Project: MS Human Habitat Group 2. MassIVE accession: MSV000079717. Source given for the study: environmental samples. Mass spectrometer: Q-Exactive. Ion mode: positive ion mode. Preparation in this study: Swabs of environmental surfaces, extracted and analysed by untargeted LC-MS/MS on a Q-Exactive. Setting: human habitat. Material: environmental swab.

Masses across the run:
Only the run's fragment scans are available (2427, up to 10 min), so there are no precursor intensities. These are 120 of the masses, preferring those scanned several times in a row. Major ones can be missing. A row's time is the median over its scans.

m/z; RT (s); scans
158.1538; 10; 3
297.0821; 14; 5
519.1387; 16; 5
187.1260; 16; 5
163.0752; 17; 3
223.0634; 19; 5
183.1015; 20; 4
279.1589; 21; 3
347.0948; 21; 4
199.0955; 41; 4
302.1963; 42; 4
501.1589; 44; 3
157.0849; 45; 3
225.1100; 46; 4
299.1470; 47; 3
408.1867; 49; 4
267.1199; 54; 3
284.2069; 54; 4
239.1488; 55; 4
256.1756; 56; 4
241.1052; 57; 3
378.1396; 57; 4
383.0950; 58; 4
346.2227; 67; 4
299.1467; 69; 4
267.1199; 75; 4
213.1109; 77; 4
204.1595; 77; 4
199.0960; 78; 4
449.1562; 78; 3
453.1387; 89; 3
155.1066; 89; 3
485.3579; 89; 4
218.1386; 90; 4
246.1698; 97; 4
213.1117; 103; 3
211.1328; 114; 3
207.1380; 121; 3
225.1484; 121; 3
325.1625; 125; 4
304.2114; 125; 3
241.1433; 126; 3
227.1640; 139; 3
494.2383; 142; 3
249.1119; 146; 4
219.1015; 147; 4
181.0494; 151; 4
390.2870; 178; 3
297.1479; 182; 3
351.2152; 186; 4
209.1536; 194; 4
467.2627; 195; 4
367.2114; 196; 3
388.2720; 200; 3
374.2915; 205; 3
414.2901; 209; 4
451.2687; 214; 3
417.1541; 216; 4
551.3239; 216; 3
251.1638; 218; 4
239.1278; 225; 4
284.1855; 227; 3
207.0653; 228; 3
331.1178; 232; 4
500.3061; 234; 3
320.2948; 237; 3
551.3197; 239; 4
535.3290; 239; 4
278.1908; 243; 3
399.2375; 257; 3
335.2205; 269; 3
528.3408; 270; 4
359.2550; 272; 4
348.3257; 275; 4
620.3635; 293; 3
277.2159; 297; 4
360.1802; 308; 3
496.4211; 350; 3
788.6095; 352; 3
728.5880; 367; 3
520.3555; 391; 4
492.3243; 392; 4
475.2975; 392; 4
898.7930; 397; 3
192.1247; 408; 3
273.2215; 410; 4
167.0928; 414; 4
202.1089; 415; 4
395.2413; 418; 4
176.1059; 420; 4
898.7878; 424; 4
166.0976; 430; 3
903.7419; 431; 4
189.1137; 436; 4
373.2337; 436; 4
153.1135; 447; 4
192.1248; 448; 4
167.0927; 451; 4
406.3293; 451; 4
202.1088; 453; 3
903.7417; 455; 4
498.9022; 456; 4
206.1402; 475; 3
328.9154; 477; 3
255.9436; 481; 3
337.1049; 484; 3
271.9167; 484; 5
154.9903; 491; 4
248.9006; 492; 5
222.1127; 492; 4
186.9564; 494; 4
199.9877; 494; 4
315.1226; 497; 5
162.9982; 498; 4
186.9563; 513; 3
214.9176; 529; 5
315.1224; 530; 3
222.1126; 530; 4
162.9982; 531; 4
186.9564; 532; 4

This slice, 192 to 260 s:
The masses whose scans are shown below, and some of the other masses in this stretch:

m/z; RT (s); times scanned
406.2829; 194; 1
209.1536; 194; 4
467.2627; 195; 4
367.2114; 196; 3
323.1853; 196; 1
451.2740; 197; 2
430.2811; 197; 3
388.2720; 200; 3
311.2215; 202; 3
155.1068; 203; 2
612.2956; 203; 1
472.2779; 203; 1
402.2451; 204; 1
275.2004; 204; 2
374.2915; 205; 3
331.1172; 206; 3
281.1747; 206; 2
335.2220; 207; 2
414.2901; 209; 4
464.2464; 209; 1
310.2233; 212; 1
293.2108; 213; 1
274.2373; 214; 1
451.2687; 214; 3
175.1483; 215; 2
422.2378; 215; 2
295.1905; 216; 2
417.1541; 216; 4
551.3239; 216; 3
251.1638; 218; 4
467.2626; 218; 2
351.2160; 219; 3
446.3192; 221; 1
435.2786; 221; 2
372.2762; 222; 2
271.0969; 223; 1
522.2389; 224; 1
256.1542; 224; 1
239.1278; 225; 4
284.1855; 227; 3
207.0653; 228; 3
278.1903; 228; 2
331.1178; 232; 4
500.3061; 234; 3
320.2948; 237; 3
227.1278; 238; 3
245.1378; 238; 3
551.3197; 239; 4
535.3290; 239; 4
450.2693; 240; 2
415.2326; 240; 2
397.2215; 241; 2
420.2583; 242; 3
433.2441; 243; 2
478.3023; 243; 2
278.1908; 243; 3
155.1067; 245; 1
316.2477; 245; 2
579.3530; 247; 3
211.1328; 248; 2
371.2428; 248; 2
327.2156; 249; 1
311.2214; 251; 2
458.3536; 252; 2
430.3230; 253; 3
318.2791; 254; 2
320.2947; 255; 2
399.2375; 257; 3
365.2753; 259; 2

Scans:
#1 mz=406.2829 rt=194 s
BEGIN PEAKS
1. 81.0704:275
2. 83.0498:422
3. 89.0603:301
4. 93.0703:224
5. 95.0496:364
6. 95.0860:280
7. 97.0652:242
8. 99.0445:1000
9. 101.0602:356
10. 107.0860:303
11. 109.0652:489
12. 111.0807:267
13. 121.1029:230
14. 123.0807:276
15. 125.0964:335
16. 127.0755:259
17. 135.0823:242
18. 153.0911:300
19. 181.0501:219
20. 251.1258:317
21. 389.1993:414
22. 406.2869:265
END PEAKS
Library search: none. Formula: undetermined. By mass alone: 127.0755 C7H11O2+, 111.0807 C7H11O+, 109.0652 C7H9O+, 107.0860 C8H11+, 101.0602 C5H9O2+, 99.0445 C5H7O2+, 97.0652 C6H9O+, 95.0860 C7H11+, 95.0496 C6H7O+, 93.0703 C7H9+, 89.0603 C4H9O2+, 83.0498 C5H7O+, 81.0704 C6H9+.

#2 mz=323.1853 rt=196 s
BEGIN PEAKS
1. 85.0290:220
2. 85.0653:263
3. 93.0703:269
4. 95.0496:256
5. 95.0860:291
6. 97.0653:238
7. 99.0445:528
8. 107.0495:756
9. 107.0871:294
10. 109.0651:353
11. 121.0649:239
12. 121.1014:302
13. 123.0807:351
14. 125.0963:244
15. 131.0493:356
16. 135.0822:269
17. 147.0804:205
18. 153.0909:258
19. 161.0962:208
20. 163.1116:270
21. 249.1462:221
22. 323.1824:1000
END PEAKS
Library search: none. Ranked ion formulas (unconfirmed): C18H27O5+ 0.71. Top candidate: [M+H]+ of C18H26O5. Assuming C18H27O5+: fragments: 163.1116 C11H15O+, 161.0962 C11H13O+, 153.0909 C9H13O2+, 147.0804 C10H11O+, 131.0493 C9H7O+, 121.1014 C9H13+, 121.0649 C8H9O+, 109.0651 C7H9O+, 107.0495 C7H7O+, 99.0445 C5H7O2+, 97.0653 C6H9O+, 95.0860 C7H11+, 95.0496 C6H7O+, 93.0703 C7H9+, 85.0653 C5H9O+, 85.0290 C4H5O2+.

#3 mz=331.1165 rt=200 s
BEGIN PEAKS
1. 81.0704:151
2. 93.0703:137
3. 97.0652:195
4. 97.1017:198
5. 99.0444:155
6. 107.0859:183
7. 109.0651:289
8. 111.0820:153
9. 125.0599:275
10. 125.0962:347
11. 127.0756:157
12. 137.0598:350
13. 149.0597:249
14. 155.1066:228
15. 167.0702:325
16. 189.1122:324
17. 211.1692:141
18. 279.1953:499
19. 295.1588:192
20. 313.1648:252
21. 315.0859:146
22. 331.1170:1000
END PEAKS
Ion formula probably C18H19O6+. A better scan would help confirm this.
Fragment ions:
- 81.0704 C6H9+
- 93.0703 C7H9+
- 97.0652 C6H9O+
- 97.1017 C7H13+
- 99.0444 C5H7O2+
- 107.0859 C8H11+
- 109.0651 C7H9O+
- 125.0599 C7H9O2+
- 127.0756 C7H11O2+
- 137.0598 C8H9O2+
- 149.0597 C9H9O2+
- 167.0702 C9H11O3+
- 315.0859 C17H15O6+
- 331.1170 C18H19O6+ (precursor)

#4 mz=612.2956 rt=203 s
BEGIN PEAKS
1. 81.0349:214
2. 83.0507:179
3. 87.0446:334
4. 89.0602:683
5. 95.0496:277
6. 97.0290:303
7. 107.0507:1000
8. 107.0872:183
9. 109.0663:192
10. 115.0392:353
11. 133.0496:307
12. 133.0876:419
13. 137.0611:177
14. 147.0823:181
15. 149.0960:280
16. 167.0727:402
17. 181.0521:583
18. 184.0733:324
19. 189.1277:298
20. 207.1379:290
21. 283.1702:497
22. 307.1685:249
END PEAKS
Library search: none. Formula: undetermined. By mass alone: 149.0960 C10H13O+, 133.0496 C5H9O4+, 115.0392 C5H7O3+, 97.0290 C5H5O2+, 95.0496 C6H7O+, 89.0602 C4H9O2+, 87.0446 C4H7O2+.

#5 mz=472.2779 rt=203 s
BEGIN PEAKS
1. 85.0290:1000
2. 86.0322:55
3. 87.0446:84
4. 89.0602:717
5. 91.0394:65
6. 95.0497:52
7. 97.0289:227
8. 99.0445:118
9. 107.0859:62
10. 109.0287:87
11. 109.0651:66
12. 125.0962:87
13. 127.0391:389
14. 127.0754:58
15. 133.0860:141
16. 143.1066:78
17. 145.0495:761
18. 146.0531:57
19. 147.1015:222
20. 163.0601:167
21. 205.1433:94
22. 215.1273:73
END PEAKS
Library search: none. Ranked ion formulas (unconfirmed): C24H39N3NaO5+ 0.08. By mass alone: 147.1015 C7H15O3+, 143.1066 C8H15O2+, 133.0860 C6H13O3+, 127.0754 C7H11O2+, 127.0391 C6H7O3+, 109.0651 C7H9O+, 109.0287 C6H5O2+, 107.0859 C8H11+, 99.0445 C5H7O2+, 97.0289 C5H5O2+, 95.0497 C6H7O+, 91.0394 C3H7O3+, 89.0602 C4H9O2+, 87.0446 C4H7O2+, 85.0290 C4H5O2+.

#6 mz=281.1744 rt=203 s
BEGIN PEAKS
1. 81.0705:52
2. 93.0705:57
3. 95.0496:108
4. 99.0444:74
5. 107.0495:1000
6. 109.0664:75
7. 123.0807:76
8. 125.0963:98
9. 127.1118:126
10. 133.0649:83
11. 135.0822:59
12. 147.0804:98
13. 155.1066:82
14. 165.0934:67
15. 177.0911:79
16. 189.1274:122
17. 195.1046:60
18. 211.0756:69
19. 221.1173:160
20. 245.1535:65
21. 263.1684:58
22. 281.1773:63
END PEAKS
C16H25O4+; most likely C16H24O4 as [M+H]+. No structure assigned.
Fragment ions:
- 81.0705 C6H9+
- 93.0705 C7H9+
- 95.0496 C6H7O+
- 99.0444 C5H7O2+
- 107.0495 C7H7O+
- 127.1118 C8H15O+
- 133.0649 C9H9O+
- 147.0804 C10H11O+
- 155.1066 C9H15O2+
- 177.0911 C11H13O2+
- 189.1274 C13H17O+
- 221.1173 C13H17O3+
- 245.1535 C16H21O2+
- 281.1773 C16H25O4+ (precursor)

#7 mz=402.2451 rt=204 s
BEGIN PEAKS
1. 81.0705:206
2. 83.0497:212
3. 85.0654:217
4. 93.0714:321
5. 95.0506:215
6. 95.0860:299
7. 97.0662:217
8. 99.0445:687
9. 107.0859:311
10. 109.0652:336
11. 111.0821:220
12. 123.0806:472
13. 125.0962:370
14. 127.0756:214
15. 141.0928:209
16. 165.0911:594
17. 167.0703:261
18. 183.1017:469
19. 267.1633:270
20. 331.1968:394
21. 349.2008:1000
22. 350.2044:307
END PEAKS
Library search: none. Formula: undetermined. By mass alone: 127.0756 C7H11O2+, 109.0652 C7H9O+, 107.0859 C8H11+, 99.0445 C5H7O2+, 95.0860 C7H11+, 85.0654 C5H9O+, 83.0497 C5H7O+, 81.0705 C6H9+.

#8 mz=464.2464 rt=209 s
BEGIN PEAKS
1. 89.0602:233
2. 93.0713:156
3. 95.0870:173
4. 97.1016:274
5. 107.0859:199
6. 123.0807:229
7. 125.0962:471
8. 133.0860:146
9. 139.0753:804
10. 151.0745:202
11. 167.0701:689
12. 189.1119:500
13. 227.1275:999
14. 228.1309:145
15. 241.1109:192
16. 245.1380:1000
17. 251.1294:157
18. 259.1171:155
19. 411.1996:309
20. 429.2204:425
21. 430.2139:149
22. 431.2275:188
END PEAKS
Ion formula probably C21H38NO10+.
Fragment ions:
- 89.0602 C4H9O2+
- 97.1016 C7H13+
- 107.0859 C8H11+
- 133.0860 C6H13O3+
- 139.0753 C8H11O2+
- 167.0701 C9H11O3+
- 189.1119 C9H17O4+
- 227.1275 C12H19O4+
- 241.1109 C15H15NO2+•
- 245.1380 C12H21O5+
- 259.1171 C12H19O6+

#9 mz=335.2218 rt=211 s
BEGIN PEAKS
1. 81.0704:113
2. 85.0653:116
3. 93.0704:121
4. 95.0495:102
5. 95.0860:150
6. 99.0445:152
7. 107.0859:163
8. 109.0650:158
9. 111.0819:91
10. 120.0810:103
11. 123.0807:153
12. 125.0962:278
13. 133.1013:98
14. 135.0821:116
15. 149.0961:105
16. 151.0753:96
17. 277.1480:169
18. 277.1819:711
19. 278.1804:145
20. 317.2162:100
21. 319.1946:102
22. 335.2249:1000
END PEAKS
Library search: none. Formula: undetermined. By mass alone: 149.0961 C10H13O+, 133.1013 C10H13+, 120.0810 C8H10N+, 109.0650 C7H9O+, 107.0859 C8H11+, 99.0445 C5H7O2+, 95.0860 C7H11+, 95.0495 C6H7O+, 93.0704 C7H9+, 85.0653 C5H9O+, 81.0704 C6H9+.

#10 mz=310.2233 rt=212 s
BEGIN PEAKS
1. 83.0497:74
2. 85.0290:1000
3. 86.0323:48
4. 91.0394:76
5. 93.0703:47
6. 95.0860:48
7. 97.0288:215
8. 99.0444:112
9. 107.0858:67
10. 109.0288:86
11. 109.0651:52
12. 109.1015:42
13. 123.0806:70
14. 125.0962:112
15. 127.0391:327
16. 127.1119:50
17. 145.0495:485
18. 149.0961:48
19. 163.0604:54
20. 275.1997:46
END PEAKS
[M+NH4]+ of C14H28O6; a weak lead is Octyl beta-D-glucopyranoside, CCCCCCCCOC1OC(CO)C(O)C(O)C1O or something close to it.
Fragment ions:
- 83.0497 C5H7O+
- 85.0290 C4H5O2+
- 91.0394 C3H7O3+
- 93.0703 C7H9+
- 95.0860 C7H11+
- 97.0288 C5H5O2+
- 99.0444 C5H7O2+
- 107.0858 C8H11+
- 109.0288 C6H5O2+
- 109.0651 C7H9O+
- 109.1015 C8H13+
- 127.0391 C6H7O3+
- 127.1119 C8H15O+
- 145.0495 C6H9O4+
- 149.0961 C10H13O+
- 163.0604 C6H11O5+

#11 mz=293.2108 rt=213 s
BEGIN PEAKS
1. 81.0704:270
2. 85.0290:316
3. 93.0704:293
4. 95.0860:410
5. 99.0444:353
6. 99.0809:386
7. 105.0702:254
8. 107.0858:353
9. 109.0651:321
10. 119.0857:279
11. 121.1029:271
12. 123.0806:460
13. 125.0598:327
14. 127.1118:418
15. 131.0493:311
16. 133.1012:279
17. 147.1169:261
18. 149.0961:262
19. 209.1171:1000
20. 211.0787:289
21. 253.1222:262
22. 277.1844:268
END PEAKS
C18H29O3+; most likely C18H28O3 as [M+H]+. No structure assigned.
Fragment ions:
- 81.0704 C6H9+
- 85.0290 C4H5O2+
- 93.0704 C7H9+
- 95.0860 C7H11+
- 99.0444 C5H7O2+
- 99.0809 C6H11O+
- 105.0702 C8H9+
- 107.0858 C8H11+
- 109.0651 C7H9O+
- 119.0857 C9H11+
- 125.0598 C7H9O2+
- 127.1118 C8H15O+
- 131.0493 C9H7O+
- 133.1012 C10H13+
- 147.1169 C11H15+
- 149.0961 C10H13O+
- 209.1171 C12H17O3+

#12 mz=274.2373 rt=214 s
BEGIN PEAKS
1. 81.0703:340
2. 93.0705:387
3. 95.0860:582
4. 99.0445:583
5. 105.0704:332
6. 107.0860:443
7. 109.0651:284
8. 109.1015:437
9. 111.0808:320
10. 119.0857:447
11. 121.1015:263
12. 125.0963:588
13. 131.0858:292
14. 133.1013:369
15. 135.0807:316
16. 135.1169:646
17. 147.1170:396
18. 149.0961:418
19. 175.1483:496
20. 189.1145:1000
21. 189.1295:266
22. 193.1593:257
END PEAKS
Ion formula probably C15H32NO3+.
Fragment ions:
- 81.0703 C6H9+
- 93.0705 C7H9+
- 95.0860 C7H11+
- 99.0445 C5H7O2+
- 105.0704 C8H9+
- 107.0860 C8H11+
- 109.0651 C7H9O+
- 109.1015 C8H13+
- 111.0808 C7H11O+
- 119.0857 C9H11+
- 121.1015 C9H13+
- 131.0858 C10H11+
- 133.1013 C10H13+
- 135.1169 C10H15+
- 147.1170 C11H15+
- 149.0961 C10H13O+
- 175.1483 C13H19+
- 193.1593 C13H21O+

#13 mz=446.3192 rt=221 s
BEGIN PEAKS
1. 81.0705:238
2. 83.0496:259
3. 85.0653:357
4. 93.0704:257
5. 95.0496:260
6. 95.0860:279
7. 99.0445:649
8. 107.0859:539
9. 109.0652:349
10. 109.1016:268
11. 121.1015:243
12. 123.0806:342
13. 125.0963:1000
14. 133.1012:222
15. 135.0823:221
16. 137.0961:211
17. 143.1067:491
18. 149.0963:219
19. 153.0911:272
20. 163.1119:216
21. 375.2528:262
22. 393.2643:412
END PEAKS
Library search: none. Formula: undetermined. By mass alone: 163.1119 C11H15O+, 149.0963 C10H13O+, 143.1067 C8H15O2+, 137.0961 C9H13O+, 133.1012 C10H13+, 121.1015 C9H13+, 109.1016 C8H13+, 109.0652 C7H9O+, 107.0859 C8H11+, 99.0445 C5H7O2+, 95.0860 C7H11+, 95.0496 C6H7O+, 93.0704 C7H9+, 85.0653 C5H9O+, 83.0496 C5H7O+, 81.0705 C6H9+.

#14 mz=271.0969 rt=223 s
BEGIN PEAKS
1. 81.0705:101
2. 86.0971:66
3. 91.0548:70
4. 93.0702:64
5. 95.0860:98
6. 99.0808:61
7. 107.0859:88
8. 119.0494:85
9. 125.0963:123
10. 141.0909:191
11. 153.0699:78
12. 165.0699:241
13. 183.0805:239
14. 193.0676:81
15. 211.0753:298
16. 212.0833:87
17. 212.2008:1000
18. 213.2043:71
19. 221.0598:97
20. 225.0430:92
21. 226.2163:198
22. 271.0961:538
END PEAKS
C16H15O4+; most likely C16H14O4 as [M+H]+. No structure assigned.

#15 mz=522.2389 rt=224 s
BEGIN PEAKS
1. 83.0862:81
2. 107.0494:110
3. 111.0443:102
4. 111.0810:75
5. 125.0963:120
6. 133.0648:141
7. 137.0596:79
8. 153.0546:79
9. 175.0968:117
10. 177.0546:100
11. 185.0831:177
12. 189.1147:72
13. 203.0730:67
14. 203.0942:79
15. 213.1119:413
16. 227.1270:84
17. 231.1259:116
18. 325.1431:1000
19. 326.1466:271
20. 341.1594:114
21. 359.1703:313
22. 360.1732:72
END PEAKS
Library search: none. Formula: undetermined. By mass alone: 153.0546 C8H9O3+, 111.0810 C7H11O+, 111.0443 C6H7O2+, 107.0494 C7H7O+, 83.0862 C6H11+.

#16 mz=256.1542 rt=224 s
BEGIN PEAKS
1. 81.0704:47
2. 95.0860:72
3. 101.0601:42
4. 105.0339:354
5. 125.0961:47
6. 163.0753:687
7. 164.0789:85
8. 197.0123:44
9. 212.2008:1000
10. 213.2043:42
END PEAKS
C13H22NO4+; most likely C13H18O4 as [M+NH4]+. No structure assigned. Class: Benzene and substituted derivatives.
Fragment ions:
- 81.0704 C6H9+
- 95.0860 C7H11+
- 101.0601 C5H9O2+
- 105.0339 C7H5O+
- 163.0753 C10H11O2+

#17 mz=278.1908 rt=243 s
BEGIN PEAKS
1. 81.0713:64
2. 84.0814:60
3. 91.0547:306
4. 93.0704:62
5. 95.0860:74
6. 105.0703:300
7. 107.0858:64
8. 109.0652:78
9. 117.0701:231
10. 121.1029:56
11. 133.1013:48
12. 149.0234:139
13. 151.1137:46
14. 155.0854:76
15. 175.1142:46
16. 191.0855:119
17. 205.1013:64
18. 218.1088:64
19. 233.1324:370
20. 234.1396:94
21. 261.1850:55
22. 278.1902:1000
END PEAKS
The ion is C20H24N+. Class: Dibenzocycloheptenes.
Fragment ions:
- 84.0814 C5H10N+
- 91.0547 C7H7+
- 93.0704 C7H9+
- 95.0860 C7H11+
- 105.0703 C8H9+
- 107.0858 C8H11+
- 117.0701 C9H9+
- 133.1013 C10H13+
- 155.0854 C12H11+
- 191.0855 C15H11+
- 205.1013 C16H13+
- 218.1088 C17H14+•
- 233.1324 C18H17+
- 278.1902 C20H24N+ (precursor)

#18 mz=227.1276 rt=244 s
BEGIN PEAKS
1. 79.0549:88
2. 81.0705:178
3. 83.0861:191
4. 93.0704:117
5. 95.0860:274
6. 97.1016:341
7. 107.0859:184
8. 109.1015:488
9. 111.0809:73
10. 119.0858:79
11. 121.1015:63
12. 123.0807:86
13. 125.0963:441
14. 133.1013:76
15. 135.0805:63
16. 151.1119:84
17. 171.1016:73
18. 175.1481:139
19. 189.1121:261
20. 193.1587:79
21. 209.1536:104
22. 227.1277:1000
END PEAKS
The ion is C12H19O4+. Possibly formed in the source.
Fragment ions:
- 79.0549 C6H7+
- 81.0705 C6H9+
- 83.0861 C6H11+
- 93.0704 C7H9+
- 95.0860 C7H11+
- 97.1016 C7H13+
- 107.0859 C8H11+
- 109.1015 C8H13+
- 111.0809 C7H11O+
- 119.0858 C9H11+
- 121.1015 C9H13+
- 133.1013 C10H13+
- 151.1119 C10H15O+
- 171.1016 C9H15O3+
- 189.1121 C9H17O4+
- 227.1277 C12H19O4+ (precursor)

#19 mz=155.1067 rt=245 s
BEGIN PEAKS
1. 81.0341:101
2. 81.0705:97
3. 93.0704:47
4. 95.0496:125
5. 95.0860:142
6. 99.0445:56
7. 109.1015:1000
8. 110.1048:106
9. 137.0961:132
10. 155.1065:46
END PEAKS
The ion is C9H15O2+.
Fragment ions:
- 81.0341 C5H5O+
- 81.0705 C6H9+
- 93.0704 C7H9+
- 95.0496 C6H7O+
- 95.0860 C7H11+
- 99.0445 C5H7O2+
- 109.1015 C8H13+
- 137.0961 C9H13O+
- 155.1065 C9H15O2+ (precursor)

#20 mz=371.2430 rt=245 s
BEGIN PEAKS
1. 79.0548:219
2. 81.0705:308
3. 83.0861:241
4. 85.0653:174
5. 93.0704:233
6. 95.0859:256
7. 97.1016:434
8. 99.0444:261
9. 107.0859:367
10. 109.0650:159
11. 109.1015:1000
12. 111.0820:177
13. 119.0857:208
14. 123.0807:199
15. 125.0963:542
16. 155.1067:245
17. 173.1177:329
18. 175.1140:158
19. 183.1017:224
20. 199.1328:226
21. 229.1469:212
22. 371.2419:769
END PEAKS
Level 4: C20H34O6 | [M+H]+.
Fragment ions:
- 79.0548 C6H7+
- 81.0705 C6H9+
- 83.0861 C6H11+
- 85.0653 C5H9O+
- 93.0704 C7H9+
- 95.0859 C7H11+
- 97.1016 C7H13+
- 99.0444 C5H7O2+
- 107.0859 C8H11+
- 109.0650 C7H9O+
- 109.1015 C8H13+
- 119.0857 C9H11+
- 155.1067 C9H15O2+
- 173.1177 C9H17O3+
- 183.1017 C10H15O3+
- 199.1328 C11H19O3+
- 371.2419 C20H35O6+ (precursor)

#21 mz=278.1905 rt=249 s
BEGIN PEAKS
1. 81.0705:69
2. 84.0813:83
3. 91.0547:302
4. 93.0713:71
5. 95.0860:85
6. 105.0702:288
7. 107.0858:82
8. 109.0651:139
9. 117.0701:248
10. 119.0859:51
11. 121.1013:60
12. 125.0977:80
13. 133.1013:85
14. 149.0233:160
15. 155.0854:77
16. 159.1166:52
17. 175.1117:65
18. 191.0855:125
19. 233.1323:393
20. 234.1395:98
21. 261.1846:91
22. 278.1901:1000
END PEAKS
The ion is C20H24N+.
Fragment ions:
- 81.0705 C6H9+
- 84.0813 C5H10N+
- 91.0547 C7H7+
- 95.0860 C7H11+
- 105.0702 C8H9+
- 107.0858 C8H11+
- 117.0701 C9H9+
- 119.0859 C9H11+
- 121.1013 C9H13+
- 133.1013 C10H13+
- 155.0854 C12H11+
- 159.1166 C12H15+
- 191.0855 C15H11+
- 233.1323 C18H17+
- 278.1901 C20H24N+ (precursor)

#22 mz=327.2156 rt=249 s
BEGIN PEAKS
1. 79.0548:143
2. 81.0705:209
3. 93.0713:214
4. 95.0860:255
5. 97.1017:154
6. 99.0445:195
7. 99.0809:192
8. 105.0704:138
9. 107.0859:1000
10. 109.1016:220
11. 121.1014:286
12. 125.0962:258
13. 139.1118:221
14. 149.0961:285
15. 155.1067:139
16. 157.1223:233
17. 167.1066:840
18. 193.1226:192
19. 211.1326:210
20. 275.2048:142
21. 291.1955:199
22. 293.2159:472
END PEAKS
C18H31O5+; most likely C18H30O5 as [M+H]+. No structure assigned.
Fragment ions:
- 79.0548 C6H7+
- 81.0705 C6H9+
- 95.0860 C7H11+
- 97.1017 C7H13+
- 99.0445 C5H7O2+
- 99.0809 C6H11O+
- 105.0704 C8H9+
- 107.0859 C8H11+
- 109.1016 C8H13+
- 121.1014 C9H13+
- 139.1118 C9H15O+
- 149.0961 C10H13O+
- 155.1067 C9H15O2+
- 157.1223 C9H17O2+
- 167.1066 C10H15O2+
- 193.1226 C12H17O2+
- 211.1326 C12H19O3+
- 291.1955 C18H27O3+

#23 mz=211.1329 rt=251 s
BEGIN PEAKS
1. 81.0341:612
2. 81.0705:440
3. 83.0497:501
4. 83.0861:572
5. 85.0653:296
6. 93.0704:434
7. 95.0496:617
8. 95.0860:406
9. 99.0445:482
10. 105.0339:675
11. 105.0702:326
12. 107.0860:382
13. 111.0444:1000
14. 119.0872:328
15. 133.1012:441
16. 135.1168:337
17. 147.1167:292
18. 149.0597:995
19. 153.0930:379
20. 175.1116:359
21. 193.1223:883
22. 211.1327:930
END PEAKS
The ion is C12H19O3+.
Fragment ions:
- 81.0341 C5H5O+
- 81.0705 C6H9+
- 83.0497 C5H7O+
- 83.0861 C6H11+
- 85.0653 C5H9O+
- 93.0704 C7H9+
- 95.0496 C6H7O+
- 95.0860 C7H11+
- 99.0445 C5H7O2+
- 105.0339 C7H5O+
- 105.0702 C8H9+
- 107.0860 C8H11+
- 111.0444 C6H7O2+
- 133.1012 C10H13+
- 135.1168 C10H15+
- 147.1167 C11H15+
- 149.0597 C9H9O2+
- 175.1116 C12H15O+
- 193.1223 C12H17O2+
- 211.1327 C12H19O3+ (precursor)

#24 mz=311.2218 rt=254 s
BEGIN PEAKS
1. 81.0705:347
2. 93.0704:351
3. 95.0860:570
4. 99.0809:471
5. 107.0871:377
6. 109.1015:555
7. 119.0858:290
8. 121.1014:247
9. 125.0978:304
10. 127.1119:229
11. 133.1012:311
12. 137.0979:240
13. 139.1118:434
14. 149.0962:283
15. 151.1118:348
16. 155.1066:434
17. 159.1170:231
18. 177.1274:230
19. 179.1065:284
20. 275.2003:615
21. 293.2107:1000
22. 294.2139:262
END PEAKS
The ion is C18H31O4+.
Fragment ions:
- 81.0705 C6H9+
- 93.0704 C7H9+
- 95.0860 C7H11+
- 99.0809 C6H11O+
- 109.1015 C8H13+
- 119.0858 C9H11+
- 121.1014 C9H13+
- 127.1119 C8H15O+
- 133.1012 C10H13+
- 139.1118 C9H15O+
- 149.0962 C10H13O+
- 151.1118 C10H15O+
- 155.1066 C9H15O2+
- 159.1170 C12H15+
- 177.1274 C12H17O+
- 179.1065 C11H15O2+
- 275.2003 C18H27O2+
- 293.2107 C18H29O3+

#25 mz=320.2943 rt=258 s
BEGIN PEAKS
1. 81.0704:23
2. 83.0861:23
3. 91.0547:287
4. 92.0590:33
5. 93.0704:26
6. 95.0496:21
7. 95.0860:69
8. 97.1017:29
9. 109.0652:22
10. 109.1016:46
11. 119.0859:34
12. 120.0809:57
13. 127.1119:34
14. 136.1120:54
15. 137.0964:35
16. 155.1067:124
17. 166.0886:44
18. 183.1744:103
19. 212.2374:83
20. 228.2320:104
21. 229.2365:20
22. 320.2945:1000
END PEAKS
The ion is C21H38NO+.
Fragment ions:
- 81.0704 C6H9+
- 83.0861 C6H11+
- 91.0547 C7H7+
- 93.0704 C7H9+
- 95.0496 C6H7O+
- 95.0860 C7H11+
- 97.1017 C7H13+
- 109.0652 C7H9O+
- 109.1016 C8H13+
- 119.0859 C9H11+
- 120.0809 C8H10N+
- 127.1119 C8H15O+
- 136.1120 C9H14N+
- 137.0964 C9H13O+
- 183.1744 C12H23O+
- 212.2374 C14H30N+
- 228.2320 C14H30NO+
- 320.2945 C21H38NO+ (precursor)
Ranked candidates for C21H38NO [M]+:
- 18% benzyl-(2-hydroxydodecyl)-dimethylazanium, CCCCCCCCCCC(O)C[N+](C)(C)Cc1ccccc1
- 82% other

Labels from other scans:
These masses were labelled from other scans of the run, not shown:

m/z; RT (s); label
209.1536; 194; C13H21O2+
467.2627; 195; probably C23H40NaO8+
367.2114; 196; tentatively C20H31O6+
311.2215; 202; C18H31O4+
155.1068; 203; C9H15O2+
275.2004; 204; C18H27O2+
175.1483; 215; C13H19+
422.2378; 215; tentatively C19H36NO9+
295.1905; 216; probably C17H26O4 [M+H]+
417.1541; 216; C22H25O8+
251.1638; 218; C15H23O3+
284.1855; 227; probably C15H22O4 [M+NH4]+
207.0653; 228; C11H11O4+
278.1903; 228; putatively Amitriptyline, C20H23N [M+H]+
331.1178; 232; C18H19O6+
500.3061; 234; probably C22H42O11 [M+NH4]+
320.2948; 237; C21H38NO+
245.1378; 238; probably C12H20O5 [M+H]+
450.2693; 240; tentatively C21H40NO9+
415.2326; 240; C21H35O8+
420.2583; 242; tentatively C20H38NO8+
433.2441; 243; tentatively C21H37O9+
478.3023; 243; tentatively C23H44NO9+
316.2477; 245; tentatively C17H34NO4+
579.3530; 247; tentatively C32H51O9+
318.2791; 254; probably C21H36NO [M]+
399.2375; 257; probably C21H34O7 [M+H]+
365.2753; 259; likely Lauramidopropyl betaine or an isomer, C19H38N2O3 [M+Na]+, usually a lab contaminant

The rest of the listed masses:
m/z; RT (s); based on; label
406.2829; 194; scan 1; no label
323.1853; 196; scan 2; no label
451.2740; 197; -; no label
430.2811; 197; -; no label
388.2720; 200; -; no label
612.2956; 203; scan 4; no label
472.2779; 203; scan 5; no label
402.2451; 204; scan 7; no label
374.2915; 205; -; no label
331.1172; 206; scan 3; tentatively C18H19O6+
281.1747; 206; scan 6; probably C16H24O4 [M+H]+
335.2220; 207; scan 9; no label
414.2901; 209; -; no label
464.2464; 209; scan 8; tentatively C21H38NO10+
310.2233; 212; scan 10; tentatively Octyl beta-D-glucopyranoside or an isomer, C14H28O6 [M+NH4]+, usually a lab contaminant
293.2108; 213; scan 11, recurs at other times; probably C18H28O3 [M+H]+ (perhaps background, or a peak's tail)
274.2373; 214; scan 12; tentatively C15H32NO3+
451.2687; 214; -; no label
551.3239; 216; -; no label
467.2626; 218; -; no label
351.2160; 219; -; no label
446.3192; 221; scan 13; no label
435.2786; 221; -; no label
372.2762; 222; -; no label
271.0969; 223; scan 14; probably C16H14O4 [M+H]+
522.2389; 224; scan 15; no label
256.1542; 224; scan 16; probably C13H18O4 [M+NH4]+
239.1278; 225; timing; probably [M+H]+ of the molecule that gives 256.1542 (C13H18O4)
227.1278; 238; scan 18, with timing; probably [M+H-H2O]+ of the molecule that gives 245.1378 (C12H20O5)
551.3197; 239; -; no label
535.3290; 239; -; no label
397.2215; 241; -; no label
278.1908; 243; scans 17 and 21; C20H24N+
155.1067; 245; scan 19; C9H15O2+
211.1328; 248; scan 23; C12H19O3+
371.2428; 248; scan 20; probably C20H34O6 [M+H]+
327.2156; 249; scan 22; probably C18H30O5 [M+H]+
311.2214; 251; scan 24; C18H31O4+
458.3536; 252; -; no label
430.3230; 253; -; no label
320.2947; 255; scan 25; C21H38NO+

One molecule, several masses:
- At 224 s, 2 masses probably come from one molecule, C13H18O4: 256.1542 [M+NH4]+ and 239.1278 [M+H]+.
- At 238 s, 2 masses probably come from one molecule, C12H20O5: 245.1378 [M+H]+ and 227.1278 [M+H-H2O]+.